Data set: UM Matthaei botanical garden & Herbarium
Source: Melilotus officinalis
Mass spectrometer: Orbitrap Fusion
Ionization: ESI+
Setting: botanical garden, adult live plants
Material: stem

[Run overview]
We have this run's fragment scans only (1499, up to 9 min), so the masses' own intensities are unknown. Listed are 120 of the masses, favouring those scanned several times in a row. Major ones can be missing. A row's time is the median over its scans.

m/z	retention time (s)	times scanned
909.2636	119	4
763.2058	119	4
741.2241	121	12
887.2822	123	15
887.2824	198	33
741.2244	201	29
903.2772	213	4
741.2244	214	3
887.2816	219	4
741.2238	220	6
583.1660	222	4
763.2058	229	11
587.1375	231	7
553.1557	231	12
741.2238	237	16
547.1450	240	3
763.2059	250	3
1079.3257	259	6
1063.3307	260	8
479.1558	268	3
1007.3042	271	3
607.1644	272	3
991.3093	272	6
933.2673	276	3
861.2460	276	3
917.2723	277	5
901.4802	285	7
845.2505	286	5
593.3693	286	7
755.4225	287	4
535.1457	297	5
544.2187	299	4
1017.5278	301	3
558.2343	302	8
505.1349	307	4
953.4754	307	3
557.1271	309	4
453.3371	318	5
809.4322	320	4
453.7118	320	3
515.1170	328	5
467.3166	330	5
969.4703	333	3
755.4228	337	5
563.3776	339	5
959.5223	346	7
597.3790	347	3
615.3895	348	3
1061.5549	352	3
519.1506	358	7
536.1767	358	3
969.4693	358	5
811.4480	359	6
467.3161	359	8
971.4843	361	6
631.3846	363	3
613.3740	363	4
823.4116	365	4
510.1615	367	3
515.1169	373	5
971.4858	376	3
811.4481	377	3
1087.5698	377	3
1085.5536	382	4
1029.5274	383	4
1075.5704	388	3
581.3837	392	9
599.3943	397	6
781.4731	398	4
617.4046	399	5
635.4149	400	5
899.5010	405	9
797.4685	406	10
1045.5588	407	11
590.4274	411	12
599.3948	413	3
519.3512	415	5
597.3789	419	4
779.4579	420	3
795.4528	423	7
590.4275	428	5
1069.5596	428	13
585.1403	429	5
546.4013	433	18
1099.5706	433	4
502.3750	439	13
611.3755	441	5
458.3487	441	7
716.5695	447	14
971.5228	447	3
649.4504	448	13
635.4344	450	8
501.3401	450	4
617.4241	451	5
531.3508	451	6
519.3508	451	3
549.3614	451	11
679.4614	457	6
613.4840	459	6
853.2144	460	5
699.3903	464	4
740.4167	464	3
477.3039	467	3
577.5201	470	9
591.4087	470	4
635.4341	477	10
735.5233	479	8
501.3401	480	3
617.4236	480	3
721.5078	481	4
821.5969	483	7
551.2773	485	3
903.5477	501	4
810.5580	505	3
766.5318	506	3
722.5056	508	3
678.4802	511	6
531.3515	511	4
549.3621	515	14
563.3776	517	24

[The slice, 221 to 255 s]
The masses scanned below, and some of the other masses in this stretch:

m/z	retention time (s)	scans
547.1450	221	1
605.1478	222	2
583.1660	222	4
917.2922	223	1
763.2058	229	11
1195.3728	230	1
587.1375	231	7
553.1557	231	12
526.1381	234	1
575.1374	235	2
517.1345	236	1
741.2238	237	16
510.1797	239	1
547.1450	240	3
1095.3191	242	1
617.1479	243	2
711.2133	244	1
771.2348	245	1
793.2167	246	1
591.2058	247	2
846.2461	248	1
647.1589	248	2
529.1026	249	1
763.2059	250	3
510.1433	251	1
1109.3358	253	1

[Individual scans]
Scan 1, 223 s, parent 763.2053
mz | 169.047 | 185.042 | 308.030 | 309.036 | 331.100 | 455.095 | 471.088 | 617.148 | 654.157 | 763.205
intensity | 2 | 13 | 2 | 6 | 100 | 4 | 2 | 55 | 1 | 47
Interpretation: Tentatively CC1OC(Oc2c(-c3ccc(O)cc3)oc3cc(OC4OC(CO)C(O)C(O)C4OC4OC(C)C(O)C(O)C4O)cc(O)c3c2=O)C(O)C(O)C1O or a related isomer (C33H40O19, [M+Na]+).
Possible structures for C33H40O19 [M+Na]+ (probability):
  CC1OC(Oc2c(-c3ccc(O)cc3)oc3cc(OC4OC(CO)C(O)C(O)C4OC4OC(C)C(O)C(O)C4O)cc(O)c3c2=O)C(O)C(O)C1O (0.30)
  Kaempferol-3-Glucoside-2''-Rhamnoside-7-Rhamnoside, CC1OC(Oc2cc(O)c3c(=O)c(OC4OC(CO)C(O)C(O)C4OC4OC(C)C(O)C(O)C4O)c(-c4ccc(O)cc4)oc3c2)C(O)C(O)C1O (0.23)
  Kaempferol-3-O-robinoside-7-O-rhamnoside, CC1OC(OCC2OC(Oc3c(-c4ccc(O)cc4)oc4cc(OC5OC(C)C(O)C(O)C5O)cc(O)c4c3=O)C(O)C(O)C2O)C(O)C(O)C1O (0.19)
  other (0.28)
Peaks:
  763.205 C33H40NaO19+ precursor
  617.148 C27H30NaO15+
  331.100 C12H20NaO9+
  309.036 C15H10NaO6+
  185.042 C6H10NaO5+

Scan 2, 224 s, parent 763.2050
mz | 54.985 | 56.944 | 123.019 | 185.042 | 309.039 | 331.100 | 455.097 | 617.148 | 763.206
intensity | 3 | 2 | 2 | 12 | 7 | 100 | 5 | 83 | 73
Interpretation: Tentatively CC1OC(Oc2c(-c3ccc(O)cc3)oc3cc(OC4OC(CO)C(O)C(O)C4OC4OC(C)C(O)C(O)C4O)cc(O)c3c2=O)C(O)C(O)C1O or a related isomer (C33H40O19, [M+Na]+). Likely class: Flavonoids.
Possible structures for C33H40O19 [M+Na]+ (probability):
  CC1OC(Oc2c(-c3ccc(O)cc3)oc3cc(OC4OC(CO)C(O)C(O)C4OC4OC(C)C(O)C(O)C4O)cc(O)c3c2=O)C(O)C(O)C1O (0.30)
  Kaempferol-3-Glucoside-2''-Rhamnoside-7-Rhamnoside, CC1OC(Oc2cc(O)c3c(=O)c(OC4OC(CO)C(O)C(O)C4OC4OC(C)C(O)C(O)C4O)c(-c4ccc(O)cc4)oc3c2)C(O)C(O)C1O (0.23)
  Kaempferol-3-O-robinoside-7-O-rhamnoside, CC1OC(OCC2OC(Oc3c(-c4ccc(O)cc4)oc4cc(OC5OC(C)C(O)C(O)C5O)cc(O)c4c3=O)C(O)C(O)C2O)C(O)C(O)C1O (0.19)
  other (0.28)
Peaks:
  763.206 C33H40NaO19+ precursor
  617.148 C27H30NaO15+
  331.100 C12H20NaO9+
  185.042 C6H10NaO5+

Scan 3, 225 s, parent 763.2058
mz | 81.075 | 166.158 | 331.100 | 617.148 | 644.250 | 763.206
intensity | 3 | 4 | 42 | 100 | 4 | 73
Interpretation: Tentatively CC1OC(Oc2c(-c3ccc(O)cc3)oc3cc(OC4OC(CO)C(O)C(O)C4OC4OC(C)C(O)C(O)C4O)cc(O)c3c2=O)C(O)C(O)C1O or a related isomer (C33H40O19, [M+Na]+).
Possible structures for C33H40O19 [M+Na]+ (probability):
  CC1OC(Oc2c(-c3ccc(O)cc3)oc3cc(OC4OC(CO)C(O)C(O)C4OC4OC(C)C(O)C(O)C4O)cc(O)c3c2=O)C(O)C(O)C1O (0.28)
  CC1OC(OCC2OC(Oc3c(-c4ccc(O)cc4)oc4cc(C5OC(CO)C(O)C(O)C5O)cc(O)c4c3=O)C(O)C(O)C2O)C(O)C(O)C1O (0.11)
  CC1OC(Oc2cc(O)c3c(=O)c(O)c(-c4ccc(OC5C(CO)OC(OC6C(C)OC(O)C(O)C6O)C(O)C5O)cc4)oc3c2)C(O)C(O)C1O (0.07)
  other (0.54)
Peaks:
  763.206 C33H40NaO19+ precursor
  617.148 C27H30NaO15+
  331.100 C12H20NaO9+

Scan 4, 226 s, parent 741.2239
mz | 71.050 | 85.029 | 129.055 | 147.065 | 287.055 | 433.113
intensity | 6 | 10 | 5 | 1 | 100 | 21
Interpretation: Likely formula C33H40O19 ([M+H]+, ion C33H41O19+).
Possible structures for C33H40O19 [M+H]+ (probability):
  Kaempferol-3-Glucoside-2''-Rhamnoside-7-Rhamnoside, CC1OC(Oc2cc(O)c3c(=O)c(OC4OC(CO)C(O)C(O)C4OC4OC(C)C(O)C(O)C4O)c(-c4ccc(O)cc4)oc3c2)C(O)C(O)C1O (0.16)
  CC1OC(Oc2cc(O)c3c(=O)c(OC4OC(C)C(O)C(O)C4OC4OC(CO)C(O)C(O)C4O)c(-c4ccc(O)cc4)oc3c2)C(O)C(O)C1O (0.10)
  CC1OC(Oc2c(-c3ccc(O)cc3)oc3cc(OC4OC(CO)C(O)C(O)C4OC4OC(C)C(O)C(O)C4O)cc(O)c3c2=O)C(O)C(O)C1O (0.09)
  CC1OC(Oc2cc(O)c3c(=O)c(OC4OC(C)C(OC5OC(CO)C(O)C(O)C5O)C(O)C4O)c(-c4ccc(O)cc4)oc3c2)C(O)C(O)C1O (0.08)
  other (0.57)
Peaks:
  433.113 C21H21O10+
  287.055 C15H11O6+
  129.055 C6H9O3+
  85.029 C4H5O2+
  71.050 C4H7O+

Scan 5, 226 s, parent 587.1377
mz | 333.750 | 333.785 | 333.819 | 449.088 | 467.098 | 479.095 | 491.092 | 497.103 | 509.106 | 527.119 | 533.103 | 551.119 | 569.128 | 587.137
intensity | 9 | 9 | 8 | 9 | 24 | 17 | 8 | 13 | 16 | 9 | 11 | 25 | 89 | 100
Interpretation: Tentatively Schaftoside, O=c1cc(-c2ccc(O)cc2)oc2c(C3OCC(O)C(O)C3O)c(O)c(C3OC(CO)C(O)C(O)C3O)c(O)c12 (C26H28O14, [M+Na]+). Likely class: Flavonoids.
Possible structures for C26H28O14 [M+Na]+ (probability):
  Schaftoside, O=c1cc(-c2ccc(O)cc2)oc2c(C3OCC(O)C(O)C3O)c(O)c(C3OC(CO)C(O)C(O)C3O)c(O)c12 (0.61)
  Isoschaftoside, O=c1cc(-c2ccc(O)cc2)oc2c(C3OC(CO)C(O)C(O)C3O)c(O)c(C3OCC(O)C(O)C3O)c(O)c12 (0.11)
  COc1ccc(-c2cc(=O)c3c(O)c(C4OCC(O)C(O)C4O)c(O)c(C4OCC(O)C(O)C4O)c3o2)cc1O (0.03)
  other (0.25)
Peaks:
  587.137 C26H28NaO14+ precursor
  569.128 C26H26NaO13+ loss of H2O
  479.095 C23H20NaO10+
  467.098 C24H19O10+
  449.088 C24H17O9+

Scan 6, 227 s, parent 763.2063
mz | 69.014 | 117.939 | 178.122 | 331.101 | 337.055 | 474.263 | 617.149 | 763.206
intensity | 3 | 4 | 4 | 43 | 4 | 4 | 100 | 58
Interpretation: Likely formula C33H40O19 ([M+Na]+, ion C33H40NaO19+).
Possible structures for C33H40O19 [M+Na]+ (probability):
  CC1OC(Oc2c(-c3ccc(O)cc3)oc3cc(OC4OC(CO)C(O)C(O)C4OC4OC(C)C(O)C(O)C4O)cc(O)c3c2=O)C(O)C(O)C1O (0.20)
  CC1OC(OCC2OC(Oc3c(-c4ccc(O)cc4)oc4cc(C5OC(CO)C(O)C(O)C5O)cc(O)c4c3=O)C(O)C(O)C2O)C(O)C(O)C1O (0.12)
  CC1OC(Oc2cc(O)c3c(=O)c(O)c(-c4ccc(OC5C(CO)OC(OC6C(C)OC(O)C(O)C6O)C(O)C5O)cc4)oc3c2)C(O)C(O)C1O (0.07)
  other (0.61)
Peaks:
  763.206 C33H40NaO19+ precursor
  617.149 C27H30NaO15+
  331.101 C12H20NaO9+

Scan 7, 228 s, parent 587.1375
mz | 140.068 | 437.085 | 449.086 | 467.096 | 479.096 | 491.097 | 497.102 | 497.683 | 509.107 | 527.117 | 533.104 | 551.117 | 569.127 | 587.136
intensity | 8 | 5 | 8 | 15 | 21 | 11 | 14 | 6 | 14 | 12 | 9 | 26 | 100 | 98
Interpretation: Tentatively Schaftoside, O=c1cc(-c2ccc(O)cc2)oc2c(C3OCC(O)C(O)C3O)c(O)c(C3OC(CO)C(O)C(O)C3O)c(O)c12 (C26H28O14, [M+Na]+). Likely class: Flavonoids.
Possible structures for C26H28O14 [M+Na]+ (probability):
  Schaftoside, O=c1cc(-c2ccc(O)cc2)oc2c(C3OCC(O)C(O)C3O)c(O)c(C3OC(CO)C(O)C(O)C3O)c(O)c12 (0.62)
  Isoschaftoside, O=c1cc(-c2ccc(O)cc2)oc2c(C3OC(CO)C(O)C(O)C3O)c(O)c(C3OCC(O)C(O)C3O)c(O)c12 (0.11)
  COc1ccc(-c2cc(=O)c3c(O)c(C4OCC(O)C(O)C4O)c(O)c(C4OCC(O)C(O)C4O)c3o2)cc1O (0.03)
  other (0.24)
Peaks:
  587.136 C26H28NaO14+ precursor
  569.127 C26H26NaO13+ loss of H2O
  527.117 C24H24NaO12+ loss of C2H4O2
  437.085 C21H18NaO9+

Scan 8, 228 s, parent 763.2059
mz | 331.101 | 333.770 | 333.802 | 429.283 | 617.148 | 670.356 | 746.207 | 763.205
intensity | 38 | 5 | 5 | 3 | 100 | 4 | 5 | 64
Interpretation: Likely formula C33H40O19 ([M+Na]+, ion C33H40NaO19+).
Possible structures for C33H40O19 [M+Na]+ (probability):
  CC1OC(OCC2OC(Oc3c(-c4ccc(O)cc4)oc4cc(C5OC(CO)C(O)C(O)C5O)cc(O)c4c3=O)C(O)C(O)C2O)C(O)C(O)C1O (0.19)
  CC1OC(Oc2c(-c3ccc(O)cc3)oc3cc(OC4OC(CO)C(O)C(O)C4OC4OC(C)C(O)C(O)C4O)cc(O)c3c2=O)C(O)C(O)C1O (0.12)
  CC1OC(Oc2cc(O)c3c(=O)c(O)c(-c4ccc(OC5C(CO)OC(OC6C(C)OC(O)C(O)C6O)C(O)C5O)cc4)oc3c2)C(O)C(O)C1O (0.07)
  CC1OC(Oc2cc(O)c3c(=O)c(OC4OC(C)C(O)C(O)C4OC4C(O)OC(CO)C(O)C4O)c(-c4ccc(O)cc4)oc3c2)C(O)C(O)C1O (0.06)
  other (0.56)
Peaks:
  763.205 C33H40NaO19+ precursor
  617.148 C27H30NaO15+

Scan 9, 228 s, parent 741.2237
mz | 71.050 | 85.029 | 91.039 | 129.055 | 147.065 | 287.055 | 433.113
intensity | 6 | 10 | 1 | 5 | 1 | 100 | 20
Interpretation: Likely formula C33H40O19 ([M+H]+, ion C33H41O19+).
Possible structures for C33H40O19 [M+H]+ (probability):
  Kaempferol-3-Glucoside-2''-Rhamnoside-7-Rhamnoside, CC1OC(Oc2cc(O)c3c(=O)c(OC4OC(CO)C(O)C(O)C4OC4OC(C)C(O)C(O)C4O)c(-c4ccc(O)cc4)oc3c2)C(O)C(O)C1O (0.16)
  CC1OC(Oc2cc(O)c3c(=O)c(OC4OC(C)C(O)C(O)C4OC4OC(CO)C(O)C(O)C4O)c(-c4ccc(O)cc4)oc3c2)C(O)C(O)C1O (0.10)
  CC1OC(Oc2c(-c3ccc(O)cc3)oc3cc(OC4OC(CO)C(O)C(O)C4OC4OC(C)C(O)C(O)C4O)cc(O)c3c2=O)C(O)C(O)C1O (0.09)
  CC1OC(Oc2cc(O)c3c(=O)c(OC4OC(C)C(OC5OC(CO)C(O)C(O)C5O)C(O)C4O)c(-c4ccc(O)cc4)oc3c2)C(O)C(O)C1O (0.08)
  other (0.57)
Peaks:
  433.113 C21H21O10+
  287.055 C15H11O6+
  129.055 C6H9O3+
  85.029 C4H5O2+
  71.050 C4H7O+

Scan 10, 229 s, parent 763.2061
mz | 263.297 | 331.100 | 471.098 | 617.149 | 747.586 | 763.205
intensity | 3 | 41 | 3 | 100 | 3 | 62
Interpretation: Tentatively CC1OC(Oc2c(-c3ccc(O)cc3)oc3cc(OC4OC(CO)C(O)C(O)C4OC4OC(C)C(O)C(O)C4O)cc(O)c3c2=O)C(O)C(O)C1O or a related isomer (C33H40O19, [M+Na]+). Likely class: Flavonoids.
Possible structures for C33H40O19 [M+Na]+ (probability):
  CC1OC(Oc2c(-c3ccc(O)cc3)oc3cc(OC4OC(CO)C(O)C(O)C4OC4OC(C)C(O)C(O)C4O)cc(O)c3c2=O)C(O)C(O)C1O (0.28)
  CC1OC(OCC2OC(Oc3c(-c4ccc(O)cc4)oc4cc(C5OC(CO)C(O)C(O)C5O)cc(O)c4c3=O)C(O)C(O)C2O)C(O)C(O)C1O (0.09)
  CC1OC(Oc2cc(O)c3c(=O)c(O)c(-c4ccc(OC5C(CO)OC(OC6C(C)OC(O)C(O)C6O)C(O)C5O)cc4)oc3c2)C(O)C(O)C1O (0.06)
  other (0.57)
Peaks:
  763.205 C33H40NaO19+ precursor
  617.149 C27H30NaO15+
  331.100 C12H20NaO9+

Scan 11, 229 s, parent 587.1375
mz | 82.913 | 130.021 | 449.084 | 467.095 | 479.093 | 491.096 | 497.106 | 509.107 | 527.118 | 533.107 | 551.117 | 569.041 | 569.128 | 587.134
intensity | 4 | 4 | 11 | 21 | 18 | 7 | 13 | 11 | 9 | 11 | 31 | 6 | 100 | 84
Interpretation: Tentatively Schaftoside, O=c1cc(-c2ccc(O)cc2)oc2c(C3OCC(O)C(O)C3O)c(O)c(C3OC(CO)C(O)C(O)C3O)c(O)c12 (C26H28O14, [M+Na]+). Likely class: Flavonoids.
Possible structures for C26H28O14 [M+Na]+ (probability):
  Schaftoside, O=c1cc(-c2ccc(O)cc2)oc2c(C3OCC(O)C(O)C3O)c(O)c(C3OC(CO)C(O)C(O)C3O)c(O)c12 (0.62)
  Isoschaftoside, O=c1cc(-c2ccc(O)cc2)oc2c(C3OC(CO)C(O)C(O)C3O)c(O)c(C3OCC(O)C(O)C3O)c(O)c12 (0.11)
  COc1ccc(-c2cc(=O)c3c(O)c(C4OCC(O)C(O)C4O)c(O)c(C4OCC(O)C(O)C4O)c3o2)cc1O (0.03)
  other (0.24)
Peaks:
  587.134 C26H28NaO14+ precursor
  569.128 C26H26NaO13+ loss of H2O
  497.106 C23H22NaO11+ loss of C3H6O3
  479.093 C23H20NaO10+
  449.084 C22H18NaO9+

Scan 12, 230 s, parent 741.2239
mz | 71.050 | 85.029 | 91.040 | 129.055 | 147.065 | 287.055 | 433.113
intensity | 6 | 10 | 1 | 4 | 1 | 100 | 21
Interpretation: Likely formula C33H40O19 ([M+H]+, ion C33H41O19+).
Possible structures for C33H40O19 [M+H]+ (probability):
  Kaempferol-3-Glucoside-2''-Rhamnoside-7-Rhamnoside, CC1OC(Oc2cc(O)c3c(=O)c(OC4OC(CO)C(O)C(O)C4OC4OC(C)C(O)C(O)C4O)c(-c4ccc(O)cc4)oc3c2)C(O)C(O)C1O (0.16)
  CC1OC(Oc2cc(O)c3c(=O)c(OC4OC(C)C(O)C(O)C4OC4OC(CO)C(O)C(O)C4O)c(-c4ccc(O)cc4)oc3c2)C(O)C(O)C1O (0.10)
  CC1OC(Oc2c(-c3ccc(O)cc3)oc3cc(OC4OC(CO)C(O)C(O)C4OC4OC(C)C(O)C(O)C4O)cc(O)c3c2=O)C(O)C(O)C1O (0.09)
  CC1OC(Oc2cc(O)c3c(=O)c(OC4OC(C)C(OC5OC(CO)C(O)C(O)C5O)C(O)C4O)c(-c4ccc(O)cc4)oc3c2)C(O)C(O)C1O (0.08)
  other (0.57)
Peaks:
  433.113 C21H21O10+
  287.055 C15H11O6+
  129.055 C6H9O3+
  85.029 C4H5O2+
  71.050 C4H7O+

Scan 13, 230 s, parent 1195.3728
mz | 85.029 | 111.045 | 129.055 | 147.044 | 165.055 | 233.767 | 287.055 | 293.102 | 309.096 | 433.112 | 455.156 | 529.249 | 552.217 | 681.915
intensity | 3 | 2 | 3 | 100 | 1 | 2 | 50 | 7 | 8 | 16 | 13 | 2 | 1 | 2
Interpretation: Tentatively CC1OC(Oc2cc(O)c3c(=O)c(OC4OC(COC5OC(C)C(OC(=O)C=Cc6ccc(O)cc6)C(OC6OC(CO)C(O)C(O)C6O)C5O)C(O)C(O)C4OC4OC(C)C(O)C(O)C4O)c(-c4ccc(O)cc4)oc3c2)C(O)C(O)C1O or a related isomer (C54H66O30, [M+H]+).
Possible structures for C54H66O30 [M+H]+ (probability):
  CC1OC(Oc2cc(O)c3c(=O)c(OC4OC(COC5OC(C)C(OC(=O)C=Cc6ccc(O)cc6)C(OC6OC(CO)C(O)C(O)C6O)C5O)C(O)C(O)C4OC4OC(C)C(O)C(O)C4O)c(-c4ccc(O)cc4)oc3c2)C(O)C(O)C1O (0.30)
  other (0.70)
Peaks:
  455.156 C21H27O11+
  433.112 C21H21O10+
  309.096 C15H17O7+
  293.102 C15H17O6+
  287.055 C15H11O6+
  147.044 C9H7O2+

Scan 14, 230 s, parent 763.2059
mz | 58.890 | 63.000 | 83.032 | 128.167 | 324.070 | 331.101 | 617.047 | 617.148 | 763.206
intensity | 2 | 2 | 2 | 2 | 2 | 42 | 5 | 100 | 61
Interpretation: Likely formula C33H40O19 ([M+Na]+, ion C33H40NaO19+).
Possible structures for C33H40O19 [M+Na]+ (probability):
  CC1OC(Oc2c(-c3ccc(O)cc3)oc3cc(OC4OC(CO)C(O)C(O)C4OC4OC(C)C(O)C(O)C4O)cc(O)c3c2=O)C(O)C(O)C1O (0.20)
  CC1OC(OCC2OC(Oc3c(-c4ccc(O)cc4)oc4cc(C5OC(CO)C(O)C(O)C5O)cc(O)c4c3=O)C(O)C(O)C2O)C(O)C(O)C1O (0.13)
  CC1OC(Oc2cc(O)c3c(=O)c(O)c(-c4ccc(OC5C(CO)OC(OC6C(C)OC(O)C(O)C6O)C(O)C5O)cc4)oc3c2)C(O)C(O)C1O (0.07)
  CC1OC(OC2C(OCC3OC(c4c(-c5ccc(O)c(O)c5)oc5cc(O)cc(O)c5c4=O)C(O)C(O)C3O)OC(C)C(O)C2O)C(O)C(O)C1O (0.03)
  other (0.57)
Peaks:
  763.206 C33H40NaO19+ precursor
  617.148 C27H30NaO15+
  331.101 C12H20NaO9+

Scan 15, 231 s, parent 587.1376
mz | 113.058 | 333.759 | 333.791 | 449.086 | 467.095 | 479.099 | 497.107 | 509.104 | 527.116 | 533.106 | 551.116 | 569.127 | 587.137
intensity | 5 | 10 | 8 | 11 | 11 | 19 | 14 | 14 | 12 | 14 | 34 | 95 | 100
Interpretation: Tentatively Schaftoside, O=c1cc(-c2ccc(O)cc2)oc2c(C3OCC(O)C(O)C3O)c(O)c(C3OC(CO)C(O)C(O)C3O)c(O)c12 (C26H28O14, [M+Na]+).
Possible structures for C26H28O14 [M+Na]+ (probability):
  Schaftoside, O=c1cc(-c2ccc(O)cc2)oc2c(C3OCC(O)C(O)C3O)c(O)c(C3OC(CO)C(O)C(O)C3O)c(O)c12 (0.61)
  Isoschaftoside, O=c1cc(-c2ccc(O)cc2)oc2c(C3OC(CO)C(O)C(O)C3O)c(O)c(C3OCC(O)C(O)C3O)c(O)c12 (0.11)
  COc1ccc(-c2cc(=O)c3c(O)c(C4OCC(O)C(O)C4O)c(O)c(C4OCC(O)C(O)C4O)c3o2)cc1O (0.03)
  other (0.25)
Peaks:
  587.137 C26H28NaO14+ precursor
  569.127 C26H26NaO13+ loss of H2O
  527.116 C24H24NaO12+ loss of C2H4O2
  509.104 C24H22NaO11+ loss of C2H6O3
  479.099 C25H19O10+
  113.058 C4H10NaO2+

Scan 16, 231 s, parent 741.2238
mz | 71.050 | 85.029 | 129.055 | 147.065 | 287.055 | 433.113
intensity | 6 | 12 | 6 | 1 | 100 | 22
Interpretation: Likely formula C33H40O19 ([M+H]+, ion C33H41O19+). Likely class: Flavonoids.
Possible structures for C33H40O19 [M+H]+ (probability):
  Kaempferol-3-Glucoside-2''-Rhamnoside-7-Rhamnoside, CC1OC(Oc2cc(O)c3c(=O)c(OC4OC(CO)C(O)C(O)C4OC4OC(C)C(O)C(O)C4O)c(-c4ccc(O)cc4)oc3c2)C(O)C(O)C1O (0.16)
  CC1OC(Oc2cc(O)c3c(=O)c(OC4OC(C)C(O)C(O)C4OC4OC(CO)C(O)C(O)C4O)c(-c4ccc(O)cc4)oc3c2)C(O)C(O)C1O (0.10)
  CC1OC(Oc2c(-c3ccc(O)cc3)oc3cc(OC4OC(CO)C(O)C(O)C4OC4OC(C)C(O)C(O)C4O)cc(O)c3c2=O)C(O)C(O)C1O (0.09)
  CC1OC(Oc2cc(O)c3c(=O)c(OC4OC(C)C(OC5OC(CO)C(O)C(O)C5O)C(O)C4O)c(-c4ccc(O)cc4)oc3c2)C(O)C(O)C1O (0.08)
  other (0.57)
Peaks:
  433.113 C21H21O10+
  287.055 C15H11O6+
  129.055 C6H9O3+
  85.029 C4H5O2+
  71.050 C4H7O+

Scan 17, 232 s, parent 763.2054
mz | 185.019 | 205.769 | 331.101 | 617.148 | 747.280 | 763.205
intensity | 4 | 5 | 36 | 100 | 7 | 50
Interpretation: Tentatively CC1OC(Oc2c(-c3ccc(O)cc3)oc3cc(OC4OC(CO)C(O)C(O)C4OC4OC(C)C(O)C(O)C4O)cc(O)c3c2=O)C(O)C(O)C1O or a related isomer (C33H40O19, [M+Na]+).
Possible structures for C33H40O19 [M+Na]+ (probability):
  CC1OC(Oc2c(-c3ccc(O)cc3)oc3cc(OC4OC(CO)C(O)C(O)C4OC4OC(C)C(O)C(O)C4O)cc(O)c3c2=O)C(O)C(O)C1O (0.28)
  CC1OC(OCC2OC(Oc3c(-c4ccc(O)cc4)oc4cc(C5OC(CO)C(O)C(O)C5O)cc(O)c4c3=O)C(O)C(O)C2O)C(O)C(O)C1O (0.11)
  CC1OC(Oc2cc(O)c3c(=O)c(O)c(-c4ccc(OC5C(CO)OC(OC6C(C)OC(O)C(O)C6O)C(O)C5O)cc4)oc3c2)C(O)C(O)C1O (0.06)
  other (0.55)
Peaks:
  763.205 C33H40NaO19+ precursor
  617.148 C27H30NaO15+

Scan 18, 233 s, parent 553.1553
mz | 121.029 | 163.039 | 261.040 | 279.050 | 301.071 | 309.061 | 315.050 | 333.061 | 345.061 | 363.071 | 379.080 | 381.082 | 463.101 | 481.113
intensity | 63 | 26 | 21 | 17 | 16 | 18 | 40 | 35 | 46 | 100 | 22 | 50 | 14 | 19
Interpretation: Likely formula C25H28O14 ([M+H]+, ion C25H29O14+).
Peaks:
  481.113 C25H21O10+
  463.101 C25H19O9+
  381.082 C17H17O10+
  363.071 C17H15O9+
  345.061 C17H13O8+
  333.061 C16H13O8+
  315.050 C16H11O7+
  309.061 C14H13O8+
  301.071 C16H13O6+
  279.050 C13H11O7+
  261.040 C13H9O6+
  163.039 C9H7O3+
  121.029 C7H5O2+

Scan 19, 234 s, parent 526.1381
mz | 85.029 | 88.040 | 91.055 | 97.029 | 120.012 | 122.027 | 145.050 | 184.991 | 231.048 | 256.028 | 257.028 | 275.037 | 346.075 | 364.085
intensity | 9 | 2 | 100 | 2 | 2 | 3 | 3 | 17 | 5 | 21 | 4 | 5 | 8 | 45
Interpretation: Neutral losses: C6H10O5 to 364.085. Ranked ion formulas (unconfirmed): C23H28NO11S+ 0.81. Assuming C23H28NO11S+: fragment formulas: 364.085 C17H18NO6S+, 346.075 C17H16NO5S+, 275.037 C14H11O4S+, 256.028 C10H10NO5S+, 231.048 C13H11O2S+, 184.991 C7H5O4S+, 91.055 C7H7+, 85.029 C4H5O2+.

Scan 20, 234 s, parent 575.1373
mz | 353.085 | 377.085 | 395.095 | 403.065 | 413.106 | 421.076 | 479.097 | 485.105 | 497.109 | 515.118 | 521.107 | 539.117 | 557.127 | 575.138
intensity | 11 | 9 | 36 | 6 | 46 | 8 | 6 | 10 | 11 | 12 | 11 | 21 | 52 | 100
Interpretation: Elutes with scan 18, and the two masses fit one molecule, C25H28O14, as [M+H]+ there and [M+Na]+ here. So this ion is probably C25H28NaO14+.
Peaks:
  575.138 C25H28NaO14+ precursor
  557.127 C25H26NaO13+ loss of H2O
  497.109 C25H21O11+
  485.105 C22H22NaO11+ loss of C3H6O3
  395.095 C16H20NaO10+
  353.085 C14H18NaO9+

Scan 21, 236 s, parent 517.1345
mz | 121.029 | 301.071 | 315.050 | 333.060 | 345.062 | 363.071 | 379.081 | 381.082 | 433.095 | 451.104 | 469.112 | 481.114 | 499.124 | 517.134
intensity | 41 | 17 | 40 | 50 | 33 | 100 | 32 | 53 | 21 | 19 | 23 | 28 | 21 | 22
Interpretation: Appears at about the same time as scan 18, and the two masses fit one molecule, C25H28O14, as [M+H]+ there and [M+H-2H2O]+ here. The ion is then C25H25O12+.
Peaks:
  517.134 C25H25O12+ precursor
  499.124 C25H23O11+ loss of H2O
  481.114 C25H21O10+ loss of 2 H2O
  469.112 C24H21O10+ loss of CH4O2
  451.104 C24H19O9+
  381.082 C17H17O10+
  379.081 C21H15O7+
  363.071 C17H15O9+
  345.062 C17H13O8+
  333.060 C16H13O8+
  315.050 C16H11O7+
  301.071 C16H13O6+
  121.029 C7H5O2+

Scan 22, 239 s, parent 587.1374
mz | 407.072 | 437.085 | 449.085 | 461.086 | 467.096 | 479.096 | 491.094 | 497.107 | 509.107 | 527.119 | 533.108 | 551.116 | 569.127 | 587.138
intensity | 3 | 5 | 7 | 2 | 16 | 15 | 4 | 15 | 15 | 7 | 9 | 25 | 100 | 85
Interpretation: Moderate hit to Schaftoside, O=c1cc(-c2ccc(O)cc2)oc2c(C3OCC(O)C(O)C3O)c(O)c(C3OC(CO)C(O)C(O)C3O)c(O)c12; C26H28O14 as [M+Na]+. The formula is firmer than the structure. Could also be Isoschaftoside (O=c1cc(-c2ccc(O)cc2)oc2c(C3OC(CO)C(O)C(O)C3O)c(O)c(C3OCC(O)C(O)C3O)c(O)c12).
Peaks:
  587.138 C26H28NaO14+ precursor
  569.127 C26H26NaO13+ loss of H2O
  449.085 C22H18NaO9+
  437.085 C21H18NaO9+
  407.072 C20H16NaO8+

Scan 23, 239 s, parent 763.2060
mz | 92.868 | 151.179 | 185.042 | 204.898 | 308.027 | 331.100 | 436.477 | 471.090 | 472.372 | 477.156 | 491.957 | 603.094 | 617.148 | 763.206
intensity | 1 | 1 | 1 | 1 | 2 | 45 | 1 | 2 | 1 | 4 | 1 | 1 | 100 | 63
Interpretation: Tentatively CC1OC(Oc2c(-c3ccc(O)cc3)oc3cc(OC4OC(CO)C(O)C(O)C4OC4OC(C)C(O)C(O)C4O)cc(O)c3c2=O)C(O)C(O)C1O or a related isomer (C33H40O19, [M+Na]+).
Possible structures for C33H40O19 [M+Na]+ (probability):
  CC1OC(Oc2c(-c3ccc(O)cc3)oc3cc(OC4OC(CO)C(O)C(O)C4OC4OC(C)C(O)C(O)C4O)cc(O)c3c2=O)C(O)C(O)C1O (0.29)
  Kaempferol-3-Glucoside-2''-Rhamnoside-7-Rhamnoside, CC1OC(Oc2cc(O)c3c(=O)c(OC4OC(CO)C(O)C(O)C4OC4OC(C)C(O)C(O)C4O)c(-c4ccc(O)cc4)oc3c2)C(O)C(O)C1O (0.23)
  Kaempferol-3-O-robinoside-7-O-rhamnoside, CC1OC(OCC2OC(Oc3c(-c4ccc(O)cc4)oc4cc(OC5OC(C)C(O)C(O)C5O)cc(O)c4c3=O)C(O)C(O)C2O)C(O)C(O)C1O (0.19)
  other (0.29)
Peaks:
  763.206 C33H40NaO19+ precursor
  617.148 C27H30NaO15+
  331.100 C12H20NaO9+

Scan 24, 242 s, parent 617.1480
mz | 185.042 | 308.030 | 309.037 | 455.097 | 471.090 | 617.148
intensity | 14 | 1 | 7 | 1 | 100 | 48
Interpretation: Kaempferol-3-O-glucoside-7-O-rhamnoside, CC1OC(Oc2cc(O)c3c(=O)c(OC4OC(CO)C(O)C(O)C4O)c(-c4ccc(O)cc4)oc3c2)C(O)C(O)C1O or a close isomer (C27H30O15, [M+Na]+).
Possible structures for C27H30O15 [M+Na]+ (probability):
  Kaempferol-3-O-glucoside-7-O-rhamnoside, CC1OC(Oc2cc(O)c3c(=O)c(OC4OC(CO)C(O)C(O)C4O)c(-c4ccc(O)cc4)oc3c2)C(O)C(O)C1O (0.31)
  kaempferol 3-O-rhamnoside-7-O-glucoside, CC1OC(Oc2c(-c3ccc(O)cc3)oc3cc(OC4OC(CO)C(O)C(O)C4O)cc(O)c3c2=O)C(O)C(O)C1O (0.11)
  CC1OC(Oc2cc(O)cc3oc(-c4ccc(O)cc4)c(OC4OC(CO)C(O)C(O)C4O)c(=O)c23)C(O)C(O)C1O (0.03)
  other (0.55)
Peaks:
  617.148 C27H30NaO15+ precursor
  471.090 C21H20NaO11+
  309.037 C15H10NaO6+
  185.042 C6H10NaO5+

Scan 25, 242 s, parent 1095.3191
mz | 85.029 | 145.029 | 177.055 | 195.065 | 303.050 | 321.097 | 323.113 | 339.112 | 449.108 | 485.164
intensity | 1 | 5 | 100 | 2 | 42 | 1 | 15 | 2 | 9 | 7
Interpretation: Composition C49H59O28+; not identified further.
Peaks:
  485.164 C22H29O12+
  449.108 C21H21O11+
  323.113 C16H19O7+
  303.050 C15H11O7+
  177.055 C10H9O3+
  145.029 C9H5O2+

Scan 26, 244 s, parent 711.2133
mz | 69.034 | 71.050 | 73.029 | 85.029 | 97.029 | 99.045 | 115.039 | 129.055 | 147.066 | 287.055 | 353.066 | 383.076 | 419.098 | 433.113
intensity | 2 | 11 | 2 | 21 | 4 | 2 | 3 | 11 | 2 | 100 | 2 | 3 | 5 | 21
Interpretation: Likely formula C32H38O18 ([M+H]+, ion C32H39O18+). Likely class: Flavonoids.
Possible structures for C32H38O18 [M+H]+ (probability):
  hermannioside B, CC1OC(Oc2cc(O)c3c(=O)c(OC4OCC(O)C(O)C4OC4OC(C)C(O)C(O)C4O)c(-c4ccc(O)cc4)oc3c2)C(O)C(O)C1O (0.14)
  other (0.86)
Peaks:
  433.113 C21H21O10+
  419.098 C20H19O10+
  287.055 C15H11O6+
  129.055 C6H9O3+
  85.029 C4H5O2+
  71.050 C4H7O+

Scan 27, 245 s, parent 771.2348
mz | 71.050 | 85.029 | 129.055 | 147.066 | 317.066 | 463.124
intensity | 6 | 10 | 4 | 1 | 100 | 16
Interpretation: Tentatively COc1cc(-c2oc3cc(OC4OC(COC5OC(C)C(O)C(O)C5O)C(O)C(O)C4O)cc(O)c3c(=O)c2OC2OC(C)C(O)C(O)C2O)ccc1O or a related isomer (C34H42O20, [M+H]+).
Peaks:
  463.124 C22H23O11+
  317.066 C16H13O7+
  85.029 C4H5O2+
  71.050 C4H7O+

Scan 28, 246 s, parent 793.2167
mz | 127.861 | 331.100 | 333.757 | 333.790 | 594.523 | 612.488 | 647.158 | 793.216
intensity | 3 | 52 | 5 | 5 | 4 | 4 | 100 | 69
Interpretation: Appears at about the same time as scan 27, and the two masses fit one molecule, C34H42O20, as [M+H]+ there and [M+Na]+ here. The ion is then C34H42NaO20+.
Possible structures for C34H42O20 [M+Na]+ (probability):
  COc1c(OC2OC(C)C(O)C(O)C2O)cc2oc(-c3ccc(O)cc3)c(OC3OC(COC4OC(C)C(O)C(O)C4O)C(O)C(O)C3O)c(=O)c2c1O (0.26)
  COc1cc(-c2oc3cc(OC4OC(C)C(O)C(O)C4O)cc(O)c3c(=O)c2OC2OC(COC3OC(C)C(O)C(O)C3O)C(O)C(O)C2O)ccc1O (0.14)
  COc1cc(-c2oc3cc(OC4OC(COC5OC(C)C(O)C(O)C5O)C(O)C(O)C4O)cc(O)c3c(=O)c2OC2OC(C)C(O)C(O)C2O)ccc1O (0.03)
  other (0.57)
Peaks:
  793.216 C34H42NaO20+ precursor
  647.158 C28H32NaO16+
  331.100 C12H20NaO9+

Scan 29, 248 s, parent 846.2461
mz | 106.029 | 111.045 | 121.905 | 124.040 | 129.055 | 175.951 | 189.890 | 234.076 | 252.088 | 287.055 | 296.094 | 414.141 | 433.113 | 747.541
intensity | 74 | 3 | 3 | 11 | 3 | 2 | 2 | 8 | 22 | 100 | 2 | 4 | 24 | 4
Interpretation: Best ion formula, uncertain: C39H44NO20+.
Peaks:
  433.113 C21H21O10+
  287.055 C15H11O6+
  252.088 C12H14NO5+
  234.076 C12H12NO4+

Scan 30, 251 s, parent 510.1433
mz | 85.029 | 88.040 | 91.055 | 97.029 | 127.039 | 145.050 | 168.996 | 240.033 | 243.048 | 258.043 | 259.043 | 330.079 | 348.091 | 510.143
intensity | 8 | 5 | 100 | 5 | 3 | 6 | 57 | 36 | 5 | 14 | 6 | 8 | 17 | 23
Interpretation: Neutral losses: C6H10O5 to 348.091. Ranked ion formulas (unconfirmed): C23H28NO10S+ 0.80. Assuming C23H28NO10S+: assigned product ions: 330.079 C17H16NO4S+, 259.043 C14H11O3S+, 258.043 C10H12NO5S+, 243.048 C14H11O2S+, 240.033 C10H10NO4S+, 168.996 C7H5O3S+, 145.050 C6H9O4+, 97.029 C5H5O2+, 91.055 C7H7+, 85.029 C4H5O2+.

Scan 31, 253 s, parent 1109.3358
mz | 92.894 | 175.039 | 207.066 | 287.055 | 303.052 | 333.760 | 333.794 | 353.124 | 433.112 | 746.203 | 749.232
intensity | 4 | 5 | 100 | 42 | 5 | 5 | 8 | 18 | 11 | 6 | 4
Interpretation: Likely formula C50H60O28 ([M+H]+, ion C50H61O28+).
Possible structures for C50H60O28 [M+H]+ (probability):
  COc1cc(C=CC(=O)OCC2OC(OC3C(Oc4c(-c5ccc(O)cc5)oc5cc(OC6OC(C)C(O)C(O)C6O)cc(O)c5c4=O)OC(COC4OC(C)C(O)C(O)C4O)C(O)C3O)C(O)C(O)C2O)cc(OC)c1O (in silico) (0.04)
  COc1cc(C=CC(=O)OCC2OC(Oc3cc(O)c4c(=O)c(OC5OC(COC6OC(C)C(O)C(O)C6O)C(O)C(O)C5OC5OC(C)C(O)C(O)C5O)c(-c5ccc(O)cc5)oc4c3)C(O)C(O)C2O)cc(OC)c1O (in silico) (0.03)
  COc1cc(C=CC(=O)OCC2OC(OCC3OC(Oc4c(-c5ccc(O)cc5)oc5cc(OC6OC(C)C(O)C(O)C6O)cc(O)c5c4=O)C(OC4OC(C)C(O)C(O)C4O)C(O)C3O)C(O)C(O)C2O)cc(OC)c1O (in silico) (0.03)
  other (0.90)
Peaks:
  433.112 C21H21O10+
  353.124 C17H21O8+
  287.055 C15H11O6+
  207.066 C11H11O4+
  175.039 C10H7O3+

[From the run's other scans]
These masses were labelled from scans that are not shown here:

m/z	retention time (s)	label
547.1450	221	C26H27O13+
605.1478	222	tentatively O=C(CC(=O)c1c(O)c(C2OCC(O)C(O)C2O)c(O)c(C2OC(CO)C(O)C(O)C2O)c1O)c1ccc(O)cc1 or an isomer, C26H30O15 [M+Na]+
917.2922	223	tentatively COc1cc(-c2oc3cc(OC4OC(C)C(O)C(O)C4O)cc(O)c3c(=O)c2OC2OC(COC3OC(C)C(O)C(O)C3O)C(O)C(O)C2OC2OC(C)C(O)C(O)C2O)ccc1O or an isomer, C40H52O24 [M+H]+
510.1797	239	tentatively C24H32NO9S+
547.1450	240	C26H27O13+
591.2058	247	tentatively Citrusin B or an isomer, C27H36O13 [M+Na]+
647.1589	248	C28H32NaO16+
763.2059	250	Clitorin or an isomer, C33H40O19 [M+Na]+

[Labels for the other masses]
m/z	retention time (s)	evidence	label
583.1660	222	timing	probably [M+H]+ of the molecule that gives 605.1478 (C26H30O15)
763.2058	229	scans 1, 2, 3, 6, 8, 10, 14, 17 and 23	tentatively CC1OC(Oc2c(-c3ccc(O)cc3)oc3cc(OC4OC(CO)C(O)C(O)C4OC4OC(C)C(O)C(O)C4O)cc(O)c3c2=O)C(O)C(O)C1O or an isomer, C33H40O19 [M+Na]+
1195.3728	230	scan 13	tentatively CC1OC(Oc2cc(O)c3c(=O)c(OC4OC(COC5OC(C)C(OC(=O)C=Cc6ccc(O)cc6)C(OC6OC(CO)C(O)C(O)C6O)C5O)C(O)C(O)C4OC4OC(C)C(O)C(O)C4O)c(-c4ccc(O)cc4)oc3c2)C(O)C(O)C1O or an isomer, C54H66O30 [M+H]+
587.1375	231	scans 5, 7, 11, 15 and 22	tentatively Schaftoside, C26H28O14 [M+Na]+
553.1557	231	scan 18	probably C25H28O14 [M+H]+
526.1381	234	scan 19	unlabelled
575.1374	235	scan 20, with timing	probably [M+Na]+ of the molecule that gives 553.1557 (C25H28O14)
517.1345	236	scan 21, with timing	probably [M+H-2H2O]+ of the molecule that gives 553.1557 (C25H28O14)
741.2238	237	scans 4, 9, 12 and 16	probably C33H40O19 [M+H]+
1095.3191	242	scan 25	C49H59O28+
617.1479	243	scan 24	Kaempferol-3-O-glucoside-7-O-rhamnoside or an isomer, C27H30O15 [M+Na]+
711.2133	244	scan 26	probably C32H38O18 [M+H]+
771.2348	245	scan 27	tentatively COc1cc(-c2oc3cc(OC4OC(COC5OC(C)C(O)C(O)C5O)C(O)C(O)C4O)cc(O)c3c(=O)c2OC2OC(C)C(O)C(O)C2O)ccc1O or an isomer, C34H42O20 [M+H]+
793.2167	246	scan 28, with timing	probably [M+Na]+ of the molecule that gives 771.2348 (C34H42O20)
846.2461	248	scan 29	tentatively C39H44NO20+
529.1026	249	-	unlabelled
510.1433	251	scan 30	unlabelled
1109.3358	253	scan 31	probably C50H60O28 [M+H]+

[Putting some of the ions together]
- At 222 s, 2 masses probably come from one molecule, tentatively O=C(CC(=O)c1c(O)c(C2OCC(O)C(O)C2O)c(O)c(C2OC(CO)C(O)C(O)C2O)c1O)c1ccc(O)cc1 or an isomer (C26H30O15): 605.1478 [M+Na]+ and 583.1660 [M+H]+.
- At 231 s, 3 masses probably come from one molecule, C25H28O14: 553.1557 [M+H]+, 575.1374 [M+Na]+ and 517.1345 [M+H-2H2O]+.
- At 245 s, 2 masses probably come from one molecule, tentatively COc1cc(-c2oc3cc(OC4OC(COC5OC(C)C(O)C(O)C5O)C(O)C(O)C4O)cc(O)c3c(=O)c2OC2OC(C)C(O)C(O)C2O)ccc1O or an isomer (C34H42O20): 771.2348 [M+H]+ and 793.2167 [M+Na]+.